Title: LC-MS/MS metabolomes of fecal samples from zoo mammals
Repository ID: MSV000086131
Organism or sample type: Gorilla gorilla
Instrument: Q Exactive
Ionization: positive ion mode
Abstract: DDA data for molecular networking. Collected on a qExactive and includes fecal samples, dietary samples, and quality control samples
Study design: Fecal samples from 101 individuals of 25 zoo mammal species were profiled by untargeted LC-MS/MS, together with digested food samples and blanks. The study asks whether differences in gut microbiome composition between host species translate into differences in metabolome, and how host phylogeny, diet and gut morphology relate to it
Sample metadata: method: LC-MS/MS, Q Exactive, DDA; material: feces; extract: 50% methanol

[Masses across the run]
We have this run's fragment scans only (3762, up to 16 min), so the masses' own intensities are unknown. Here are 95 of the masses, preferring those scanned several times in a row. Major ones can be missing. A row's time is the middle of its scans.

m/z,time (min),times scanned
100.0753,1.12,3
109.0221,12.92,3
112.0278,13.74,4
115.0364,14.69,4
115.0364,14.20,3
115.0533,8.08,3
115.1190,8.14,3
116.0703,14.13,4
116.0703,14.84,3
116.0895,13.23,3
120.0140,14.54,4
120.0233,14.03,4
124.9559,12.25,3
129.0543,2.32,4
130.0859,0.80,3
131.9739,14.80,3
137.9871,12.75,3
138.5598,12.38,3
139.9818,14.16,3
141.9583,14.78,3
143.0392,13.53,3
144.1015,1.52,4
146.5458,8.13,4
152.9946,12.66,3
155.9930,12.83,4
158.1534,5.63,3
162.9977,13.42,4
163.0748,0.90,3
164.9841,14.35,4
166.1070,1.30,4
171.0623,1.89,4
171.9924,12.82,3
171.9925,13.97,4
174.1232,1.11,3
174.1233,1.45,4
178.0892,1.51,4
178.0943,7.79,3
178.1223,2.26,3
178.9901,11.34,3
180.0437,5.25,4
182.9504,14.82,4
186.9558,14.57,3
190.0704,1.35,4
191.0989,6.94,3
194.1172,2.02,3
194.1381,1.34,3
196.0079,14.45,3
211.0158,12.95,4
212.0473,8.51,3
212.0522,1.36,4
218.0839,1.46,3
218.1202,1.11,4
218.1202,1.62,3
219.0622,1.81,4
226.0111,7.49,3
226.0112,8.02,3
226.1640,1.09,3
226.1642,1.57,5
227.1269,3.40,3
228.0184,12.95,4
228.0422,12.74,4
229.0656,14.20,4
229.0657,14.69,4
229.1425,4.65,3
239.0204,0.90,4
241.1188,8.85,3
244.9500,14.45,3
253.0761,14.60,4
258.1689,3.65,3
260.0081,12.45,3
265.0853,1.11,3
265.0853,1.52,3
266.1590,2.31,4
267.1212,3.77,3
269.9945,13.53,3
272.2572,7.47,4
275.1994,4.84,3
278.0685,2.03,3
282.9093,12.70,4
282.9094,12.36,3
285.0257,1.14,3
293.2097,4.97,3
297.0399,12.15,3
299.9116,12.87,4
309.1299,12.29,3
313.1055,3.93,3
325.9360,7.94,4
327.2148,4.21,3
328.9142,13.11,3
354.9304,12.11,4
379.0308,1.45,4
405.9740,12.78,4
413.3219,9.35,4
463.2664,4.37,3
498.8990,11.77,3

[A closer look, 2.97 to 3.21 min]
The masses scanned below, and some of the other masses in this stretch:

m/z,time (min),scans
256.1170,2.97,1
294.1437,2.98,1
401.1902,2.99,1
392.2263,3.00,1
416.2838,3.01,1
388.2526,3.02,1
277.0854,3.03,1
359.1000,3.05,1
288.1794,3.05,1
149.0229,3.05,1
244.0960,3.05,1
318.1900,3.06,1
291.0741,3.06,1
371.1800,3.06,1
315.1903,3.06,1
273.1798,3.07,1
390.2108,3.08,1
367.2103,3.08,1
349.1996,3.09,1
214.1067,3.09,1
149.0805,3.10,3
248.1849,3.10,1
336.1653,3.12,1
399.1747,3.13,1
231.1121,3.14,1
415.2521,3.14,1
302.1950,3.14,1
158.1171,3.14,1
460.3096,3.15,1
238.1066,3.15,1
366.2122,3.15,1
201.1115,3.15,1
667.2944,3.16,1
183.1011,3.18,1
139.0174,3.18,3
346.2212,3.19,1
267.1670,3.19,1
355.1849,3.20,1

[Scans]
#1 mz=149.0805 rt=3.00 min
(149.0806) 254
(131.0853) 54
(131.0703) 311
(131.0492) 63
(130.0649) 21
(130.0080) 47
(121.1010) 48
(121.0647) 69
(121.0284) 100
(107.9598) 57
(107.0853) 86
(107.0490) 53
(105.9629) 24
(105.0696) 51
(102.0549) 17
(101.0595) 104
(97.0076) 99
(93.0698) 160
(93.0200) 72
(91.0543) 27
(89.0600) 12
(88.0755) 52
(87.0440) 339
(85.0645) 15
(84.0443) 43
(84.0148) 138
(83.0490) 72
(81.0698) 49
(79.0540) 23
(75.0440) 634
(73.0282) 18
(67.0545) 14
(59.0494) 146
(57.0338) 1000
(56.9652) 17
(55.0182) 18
Composition C6H13O4+; not identified further. Confidence 0.99.
Peak assignments: 57.0338 C3H5O+ (loss of C3H8O3); 59.0494 C3H7O+ (loss of C3H6O3); 75.0440 C3H7O2+ (loss of C3H6O2); 83.0490 C5H7O+; 87.0440 C4H7O2+ (loss of C2H6O2); 101.0595 C5H9O2+ (loss of CH4O2); 131.0703 C6H11O3+ (loss of H2O); 149.0806 precursor

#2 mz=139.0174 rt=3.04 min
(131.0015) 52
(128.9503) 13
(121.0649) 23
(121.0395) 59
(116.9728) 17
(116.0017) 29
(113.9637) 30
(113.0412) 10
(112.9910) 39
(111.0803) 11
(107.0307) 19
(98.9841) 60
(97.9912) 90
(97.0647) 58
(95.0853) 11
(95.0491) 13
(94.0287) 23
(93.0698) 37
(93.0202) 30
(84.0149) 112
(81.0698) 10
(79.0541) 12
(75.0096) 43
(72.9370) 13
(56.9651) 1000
Probably not a sample metabolite as such: calcium adduct ion, CaC4H7N2O+. Confidence 0.92.

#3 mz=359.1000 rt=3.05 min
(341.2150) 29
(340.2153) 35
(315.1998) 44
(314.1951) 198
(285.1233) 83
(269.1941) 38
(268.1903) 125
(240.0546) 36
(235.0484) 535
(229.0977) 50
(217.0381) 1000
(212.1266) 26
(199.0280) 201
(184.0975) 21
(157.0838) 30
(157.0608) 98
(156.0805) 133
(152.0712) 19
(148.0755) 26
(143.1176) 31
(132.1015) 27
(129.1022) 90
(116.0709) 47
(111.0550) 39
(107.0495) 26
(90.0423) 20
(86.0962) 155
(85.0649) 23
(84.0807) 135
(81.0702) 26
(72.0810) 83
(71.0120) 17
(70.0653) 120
Small ions: 157.0608 C6H9N2O3+, 156.0805 C11H10N+, 129.1022 C6H13N2O+, 86.0962 C5H12N+, 84.0807 C5H10N+, 72.0810 C4H10N+, 70.0653 C4H8N+. Often a marker: 86.0962 (leucine or isoleucine immonium); isomers are possible.

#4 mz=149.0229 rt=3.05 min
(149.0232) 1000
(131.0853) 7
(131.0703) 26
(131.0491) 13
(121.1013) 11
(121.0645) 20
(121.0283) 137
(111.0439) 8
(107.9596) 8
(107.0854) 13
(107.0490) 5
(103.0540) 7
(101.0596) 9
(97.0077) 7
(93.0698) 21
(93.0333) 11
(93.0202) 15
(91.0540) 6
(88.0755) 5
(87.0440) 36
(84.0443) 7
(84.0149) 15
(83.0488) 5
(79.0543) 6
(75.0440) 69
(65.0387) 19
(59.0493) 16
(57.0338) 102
Ion formula probably C8H5O3+.

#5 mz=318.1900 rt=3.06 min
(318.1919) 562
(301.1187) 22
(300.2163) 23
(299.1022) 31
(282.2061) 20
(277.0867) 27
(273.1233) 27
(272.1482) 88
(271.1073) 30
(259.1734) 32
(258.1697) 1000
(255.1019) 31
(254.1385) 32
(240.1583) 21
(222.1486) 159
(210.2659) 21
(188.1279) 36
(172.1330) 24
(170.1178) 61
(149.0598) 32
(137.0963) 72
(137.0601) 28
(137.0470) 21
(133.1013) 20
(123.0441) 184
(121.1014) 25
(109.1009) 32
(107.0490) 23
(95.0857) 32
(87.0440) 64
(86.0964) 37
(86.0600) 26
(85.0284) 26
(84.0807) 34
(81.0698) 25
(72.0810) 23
Ion C15H28NO6+, likely [M+H]+ of C15H27NO6; structure open. Confidence 0.82. Likely class: Carboxylic acids and derivatives.
Peak assignments: 87.0440 C4H7O2+; 123.0441 C7H7O2+; 137.0963 C9H13O+; 170.1178 C9H16NO2+; 222.1486 C13H20NO2+; 258.1697 C13H24NO4+ (loss of C2H4O2); 272.1482 C13H22NO5+ (loss of C2H6O); 318.1919 precursor

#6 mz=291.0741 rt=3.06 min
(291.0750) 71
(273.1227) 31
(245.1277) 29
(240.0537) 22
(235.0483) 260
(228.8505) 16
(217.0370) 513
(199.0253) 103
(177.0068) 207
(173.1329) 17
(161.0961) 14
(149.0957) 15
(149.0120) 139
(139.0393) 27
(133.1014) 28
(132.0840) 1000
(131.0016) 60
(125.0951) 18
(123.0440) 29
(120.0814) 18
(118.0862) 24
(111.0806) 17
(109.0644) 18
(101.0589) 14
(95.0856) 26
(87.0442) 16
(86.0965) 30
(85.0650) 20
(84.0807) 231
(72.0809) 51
Small ions: 84.0807 C5H10N+, 72.0809 C4H10N+. Often a marker: 84.0807 (lysine or pipecolate immonium); isomers are possible.

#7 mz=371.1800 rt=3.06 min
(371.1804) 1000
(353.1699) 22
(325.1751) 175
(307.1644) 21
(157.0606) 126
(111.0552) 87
Ion C17H27N2O7+; neutral C17H26N2O7, RDBE 6; structure open.
Peak assignments: 111.0552 C5H7N2O+; 157.0606 C6H9N2O3+; 307.1644 C16H23N2O4+ (loss of CH2O2 + H2O); 325.1751 C16H25N2O5+ (loss of CH2O2); 353.1699 C17H25N2O6+ (loss of H2O); 371.1804 precursor

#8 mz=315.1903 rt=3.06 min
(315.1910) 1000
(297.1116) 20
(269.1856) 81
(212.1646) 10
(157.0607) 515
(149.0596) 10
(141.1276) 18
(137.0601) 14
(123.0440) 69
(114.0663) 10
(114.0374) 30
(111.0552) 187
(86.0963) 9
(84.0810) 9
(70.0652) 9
Ion formula probably C15H27N2O5+. Another ion of the same compound would help confirm this. Confidence 0.71.
Peak assignments: 111.0552 C5H7N2O+; 123.0440 C7H7O2+; 157.0607 C6H9N2O3+; 269.1856 C14H25N2O3+ (loss of CH2O2); 315.1910 precursor

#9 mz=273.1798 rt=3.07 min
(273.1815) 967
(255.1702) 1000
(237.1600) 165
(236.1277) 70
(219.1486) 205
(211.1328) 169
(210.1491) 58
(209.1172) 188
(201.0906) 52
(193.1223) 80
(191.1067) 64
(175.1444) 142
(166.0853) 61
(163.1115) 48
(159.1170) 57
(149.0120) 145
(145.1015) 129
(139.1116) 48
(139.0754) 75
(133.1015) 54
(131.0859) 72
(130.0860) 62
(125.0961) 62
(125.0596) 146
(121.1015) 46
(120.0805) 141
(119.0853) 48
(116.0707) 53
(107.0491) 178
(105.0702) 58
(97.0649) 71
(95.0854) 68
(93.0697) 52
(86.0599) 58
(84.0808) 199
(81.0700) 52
Ion formula probably C13H25N2O4+. Confidence 0.77.
Peak assignments: 81.0700 C6H9+; 84.0808 C5H10N+; 86.0599 C4H8NO+; 93.0697 C7H9+; 95.0854 C7H11+; 97.0649 C6H9O+; 105.0702 C8H9+; 107.0491 C7H7O+; 116.0707 C5H10NO2+; 119.0853 C9H11+; 120.0805 C8H10N+; 121.1015 C9H13+; 125.0596 C7H9O2+; 125.0961 C8H13O+; 130.0860 C6H12NO2+; 131.0859 C10H11+; 133.1015 C10H13+; 139.0754 C8H11O2+; 139.1116 C9H15O+; 145.1015 C11H13+; 159.1170 C12H15+; 163.1115 C11H15O+; 175.1444 C8H19N2O2+ (loss of C5H6O2); 191.1067 C12H15O2+; 193.1223 C12H17O2+; 209.1172 C12H17O3+; 210.1491 C12H20NO2+ (loss of CH5NO2); 211.1328 C12H19O3+ (loss of CH6N2O); 219.1486 C13H19N2O+ (loss of 3 H2O); 237.1600 C13H21N2O2+ (loss of 2 H2O); 255.1702 C13H23N2O3+ (loss of H2O); 273.1815 precursor

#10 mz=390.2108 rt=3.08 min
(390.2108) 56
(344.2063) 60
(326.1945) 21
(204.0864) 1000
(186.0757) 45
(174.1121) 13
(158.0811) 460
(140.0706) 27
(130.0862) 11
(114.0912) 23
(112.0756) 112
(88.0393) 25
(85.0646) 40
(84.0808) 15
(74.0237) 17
Composition C18H32NO8+; not identified further. Confidence 0.99. Likely class: Carboxylic acids and derivatives.
Peak assignments: 85.0646 C5H9O+; 112.0756 C6H10NO+; 158.0811 C7H12NO3+; 186.0757 C8H12NO4+; 204.0864 C8H14NO5+; 344.2063 C17H30NO6+ (loss of CH2O2); 390.2108 precursor

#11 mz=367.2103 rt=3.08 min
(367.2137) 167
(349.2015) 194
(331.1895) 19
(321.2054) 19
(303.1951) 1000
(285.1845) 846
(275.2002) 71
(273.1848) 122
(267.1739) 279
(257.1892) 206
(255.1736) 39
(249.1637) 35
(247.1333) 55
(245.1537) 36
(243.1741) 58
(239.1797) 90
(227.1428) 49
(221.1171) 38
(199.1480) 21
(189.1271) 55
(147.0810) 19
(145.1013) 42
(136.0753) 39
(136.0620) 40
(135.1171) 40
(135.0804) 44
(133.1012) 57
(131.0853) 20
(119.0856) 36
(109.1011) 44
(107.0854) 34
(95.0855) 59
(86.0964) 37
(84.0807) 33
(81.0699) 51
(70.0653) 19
Composition C20H31O6+; not identified further. Confidence 1.00.
Peak assignments: 81.0699 C6H9+; 95.0855 C7H11+; 109.1011 C8H13+; 133.1012 C10H13+; 135.0804 C9H11O+; 145.1013 C11H13+; 189.1271 C13H17O+; 239.1797 C18H23+; 243.1741 C17H23O+; 247.1333 C15H19O3+; 257.1892 C18H25O+; 267.1739 C19H23O+; 273.1848 C18H25O2+ (loss of C2H6O4); 275.2002 C18H27O2+ (loss of C2H4O4); 285.1845 C19H25O2+; 303.1951 C19H27O3+ (loss of CH2O2 + H2O); 349.2015 C20H29O5+ (loss of H2O); 367.2137 precursor

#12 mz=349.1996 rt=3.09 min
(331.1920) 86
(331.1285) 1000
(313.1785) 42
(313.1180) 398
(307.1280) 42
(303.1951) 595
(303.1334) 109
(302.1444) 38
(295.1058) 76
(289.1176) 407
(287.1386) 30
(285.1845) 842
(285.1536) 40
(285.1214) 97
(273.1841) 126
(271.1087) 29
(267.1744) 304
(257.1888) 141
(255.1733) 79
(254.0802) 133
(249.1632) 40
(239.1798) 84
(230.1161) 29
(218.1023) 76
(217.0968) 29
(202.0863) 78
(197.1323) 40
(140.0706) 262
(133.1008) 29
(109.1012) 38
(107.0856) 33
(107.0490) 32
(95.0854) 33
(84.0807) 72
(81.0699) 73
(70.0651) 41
Ion C20H29O5+, likely [M+H]+ of C20H28O5; structure open.

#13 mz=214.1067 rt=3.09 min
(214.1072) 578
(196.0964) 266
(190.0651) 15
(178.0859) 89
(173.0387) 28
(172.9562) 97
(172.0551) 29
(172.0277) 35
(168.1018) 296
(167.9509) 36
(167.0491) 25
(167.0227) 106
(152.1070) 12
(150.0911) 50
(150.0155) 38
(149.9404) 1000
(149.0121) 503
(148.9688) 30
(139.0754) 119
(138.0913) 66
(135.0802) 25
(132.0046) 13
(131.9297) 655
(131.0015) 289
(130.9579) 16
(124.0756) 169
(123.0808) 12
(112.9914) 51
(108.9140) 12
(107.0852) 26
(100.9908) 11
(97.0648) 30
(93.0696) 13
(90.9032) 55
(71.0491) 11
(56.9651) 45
Ion formula probably C10H16NO4+. Much of the strong signal is not assigned to this ion.

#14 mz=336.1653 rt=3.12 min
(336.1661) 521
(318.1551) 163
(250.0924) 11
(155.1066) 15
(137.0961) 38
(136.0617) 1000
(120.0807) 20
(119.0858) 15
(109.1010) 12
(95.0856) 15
Ion formula probably C15H22N5O4+. Confidence 0.73.
Peak assignments: 136.0617 C5H6N5+; 318.1551 C15H20N5O3+ (loss of H2O); 336.1661 precursor

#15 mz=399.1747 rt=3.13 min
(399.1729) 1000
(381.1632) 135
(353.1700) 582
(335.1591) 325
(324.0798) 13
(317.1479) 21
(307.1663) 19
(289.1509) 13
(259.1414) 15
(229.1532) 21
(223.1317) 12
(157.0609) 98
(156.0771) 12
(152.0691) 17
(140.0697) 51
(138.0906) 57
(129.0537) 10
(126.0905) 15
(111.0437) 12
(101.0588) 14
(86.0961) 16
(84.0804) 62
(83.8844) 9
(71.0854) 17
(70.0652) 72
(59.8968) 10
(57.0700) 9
Mass differences fit CH2O2 to 353.1700, CH2O2 + H2O to 335.1591. Small ions: 157.0609 C6H9N2O3+, 84.0804 C5H10N+, 70.0652 C4H8N+.

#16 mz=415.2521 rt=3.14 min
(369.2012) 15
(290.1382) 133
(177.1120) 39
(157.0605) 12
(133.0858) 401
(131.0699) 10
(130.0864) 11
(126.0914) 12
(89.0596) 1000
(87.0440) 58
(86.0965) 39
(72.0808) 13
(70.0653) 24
C18H38O10, seen as [M+H]+; assigned to Nonaethylene glycol, OCCOCCOCCOCCOCCOCCOCCOCCOCCO. Confidence 0.91. Likely class: Organooxygen compounds.
Possible structures for C18H38O10 [M+H]+ (probability): Nonaethylene glycol, OCCOCCOCCOCCOCCOCCOCCOCCOCCO, p=91%; other, p=9%
Peak assignments: 87.0440 C4H7O2+; 89.0596 C4H9O2+ (*CCOCCO); 133.0858 C6H13O3+ (*CCOCCOCCO)

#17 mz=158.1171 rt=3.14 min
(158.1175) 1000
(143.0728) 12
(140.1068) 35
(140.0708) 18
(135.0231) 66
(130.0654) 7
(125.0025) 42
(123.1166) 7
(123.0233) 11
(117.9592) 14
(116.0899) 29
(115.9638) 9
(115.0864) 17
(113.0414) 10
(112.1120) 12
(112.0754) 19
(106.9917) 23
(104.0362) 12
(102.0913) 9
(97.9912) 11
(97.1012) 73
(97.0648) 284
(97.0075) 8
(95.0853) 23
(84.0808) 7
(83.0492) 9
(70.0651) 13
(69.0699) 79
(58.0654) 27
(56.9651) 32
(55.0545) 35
Composition C8H16NO2+; not identified further. Confidence 1.00.
Peak assignments: 55.0545 C4H7+; 58.0654 C3H8N+; 69.0699 C5H9+ (loss of C3H7NO2); 70.0651 C4H8N+ (loss of C4H8O2); 95.0853 C7H11+ (loss of CH5NO2); 97.0648 C6H9O+ (loss of C2H7NO); 97.1012 C7H13+ (loss of CH3NO2); 112.0754 C6H10NO+ (loss of C2H6O); 112.1120 C7H14N+ (loss of CH2O2); 140.1068 C8H14NO+ (loss of H2O); 158.1175 precursor

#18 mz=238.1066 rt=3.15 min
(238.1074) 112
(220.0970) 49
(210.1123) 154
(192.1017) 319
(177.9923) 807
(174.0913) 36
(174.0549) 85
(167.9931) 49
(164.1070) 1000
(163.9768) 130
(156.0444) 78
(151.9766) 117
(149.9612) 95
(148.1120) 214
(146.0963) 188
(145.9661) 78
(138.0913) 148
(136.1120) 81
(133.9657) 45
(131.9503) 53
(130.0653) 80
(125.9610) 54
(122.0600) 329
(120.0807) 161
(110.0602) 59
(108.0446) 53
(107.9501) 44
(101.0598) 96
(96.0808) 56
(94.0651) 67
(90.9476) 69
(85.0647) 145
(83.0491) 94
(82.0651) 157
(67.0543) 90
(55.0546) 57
Composition C12H16NO4+; not identified further. Confidence 0.99.
Possible structures for C12H15NO4 [M+H]+ (probability): Cc1ccc(C=O)n1CCCCC(=O)C(=O)O (in silico), p=9%; CC1OC(=O)C(n2c(C=O)ccc2CO)C1C, p=3%; other, p=88%
Peak assignments: 55.0546 C4H7+; 67.0543 C5H7+; 82.0651 C5H8N+; 83.0491 C5H7O+; 85.0647 C5H9O+; 94.0651 C6H8N+; 96.0808 C6H10N+; 101.0598 C5H9O2+; 108.0446 C6H6NO+; 110.0602 C6H8NO+; 120.0807 C8H10N+; 122.0600 C7H8NO+; 130.0653 C9H8N+; 136.1120 C9H14N+; 138.0913 C8H12NO+; 146.0963 C10H12N+ (loss of C2H4O4); 148.1120 C10H14N+ (loss of C2H2O4); 156.0444 C10H6NO+; 164.1070 C10H14NO+ (loss of C2H2O3); 174.0549 C10H8NO2+; 192.1017 C11H14NO2+ (loss of CH2O2); 210.1123 C11H16NO3+ (loss of CO); 220.0970 C12H14NO3+ (loss of H2O); 238.1074 precursor

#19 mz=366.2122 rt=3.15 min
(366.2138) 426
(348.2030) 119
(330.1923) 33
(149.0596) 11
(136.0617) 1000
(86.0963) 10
Ion formula probably C17H28N5O4+. Confidence 0.72.
Peak assignments: 136.0617 C5H6N5+; 348.2030 C17H26N5O3+ (loss of H2O); 366.2138 precursor

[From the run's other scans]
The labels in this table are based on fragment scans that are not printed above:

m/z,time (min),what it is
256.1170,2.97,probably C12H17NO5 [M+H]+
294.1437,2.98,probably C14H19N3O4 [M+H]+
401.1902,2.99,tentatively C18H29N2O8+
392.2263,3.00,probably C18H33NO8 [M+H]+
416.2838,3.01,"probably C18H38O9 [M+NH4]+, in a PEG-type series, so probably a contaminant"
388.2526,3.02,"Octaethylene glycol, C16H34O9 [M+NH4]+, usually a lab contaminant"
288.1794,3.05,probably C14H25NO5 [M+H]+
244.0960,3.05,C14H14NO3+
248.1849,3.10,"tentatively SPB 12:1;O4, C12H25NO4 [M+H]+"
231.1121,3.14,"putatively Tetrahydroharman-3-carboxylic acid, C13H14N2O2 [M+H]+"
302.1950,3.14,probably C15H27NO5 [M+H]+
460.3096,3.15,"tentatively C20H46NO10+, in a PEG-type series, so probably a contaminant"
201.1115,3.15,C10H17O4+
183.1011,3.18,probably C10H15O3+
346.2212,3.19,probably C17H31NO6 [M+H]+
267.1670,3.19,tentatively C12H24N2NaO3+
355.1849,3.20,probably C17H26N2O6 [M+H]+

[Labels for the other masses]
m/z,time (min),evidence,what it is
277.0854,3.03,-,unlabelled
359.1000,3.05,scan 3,unlabelled
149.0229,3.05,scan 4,tentatively C8H5O3+
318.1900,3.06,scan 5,probably C15H27NO6 [M+H]+
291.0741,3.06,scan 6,unlabelled
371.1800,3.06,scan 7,C17H27N2O7+
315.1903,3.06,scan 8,tentatively C15H27N2O5+
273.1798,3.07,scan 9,tentatively C13H25N2O4+
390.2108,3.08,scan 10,C18H32NO8+
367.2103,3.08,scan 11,C20H31O6+
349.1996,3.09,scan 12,probably C20H28O5 [M+H]+
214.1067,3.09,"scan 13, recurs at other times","tentatively C10H16NO4+ (the spectrum may be mixed) (perhaps background, or a peak's tail)"
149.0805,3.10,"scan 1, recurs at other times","C6H13O4+ (perhaps background, or a peak's tail)"
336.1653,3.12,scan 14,tentatively C15H22N5O4+
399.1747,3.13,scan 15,unlabelled
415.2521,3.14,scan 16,"Nonaethylene glycol, C18H38O10 [M+H]+, usually a lab contaminant"
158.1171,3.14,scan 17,C8H16NO2+
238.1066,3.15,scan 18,C12H16NO4+
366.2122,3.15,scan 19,tentatively C17H28N5O4+
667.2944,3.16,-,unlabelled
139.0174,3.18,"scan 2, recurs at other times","probably a calcium adduct ion (perhaps background, or a peak's tail)"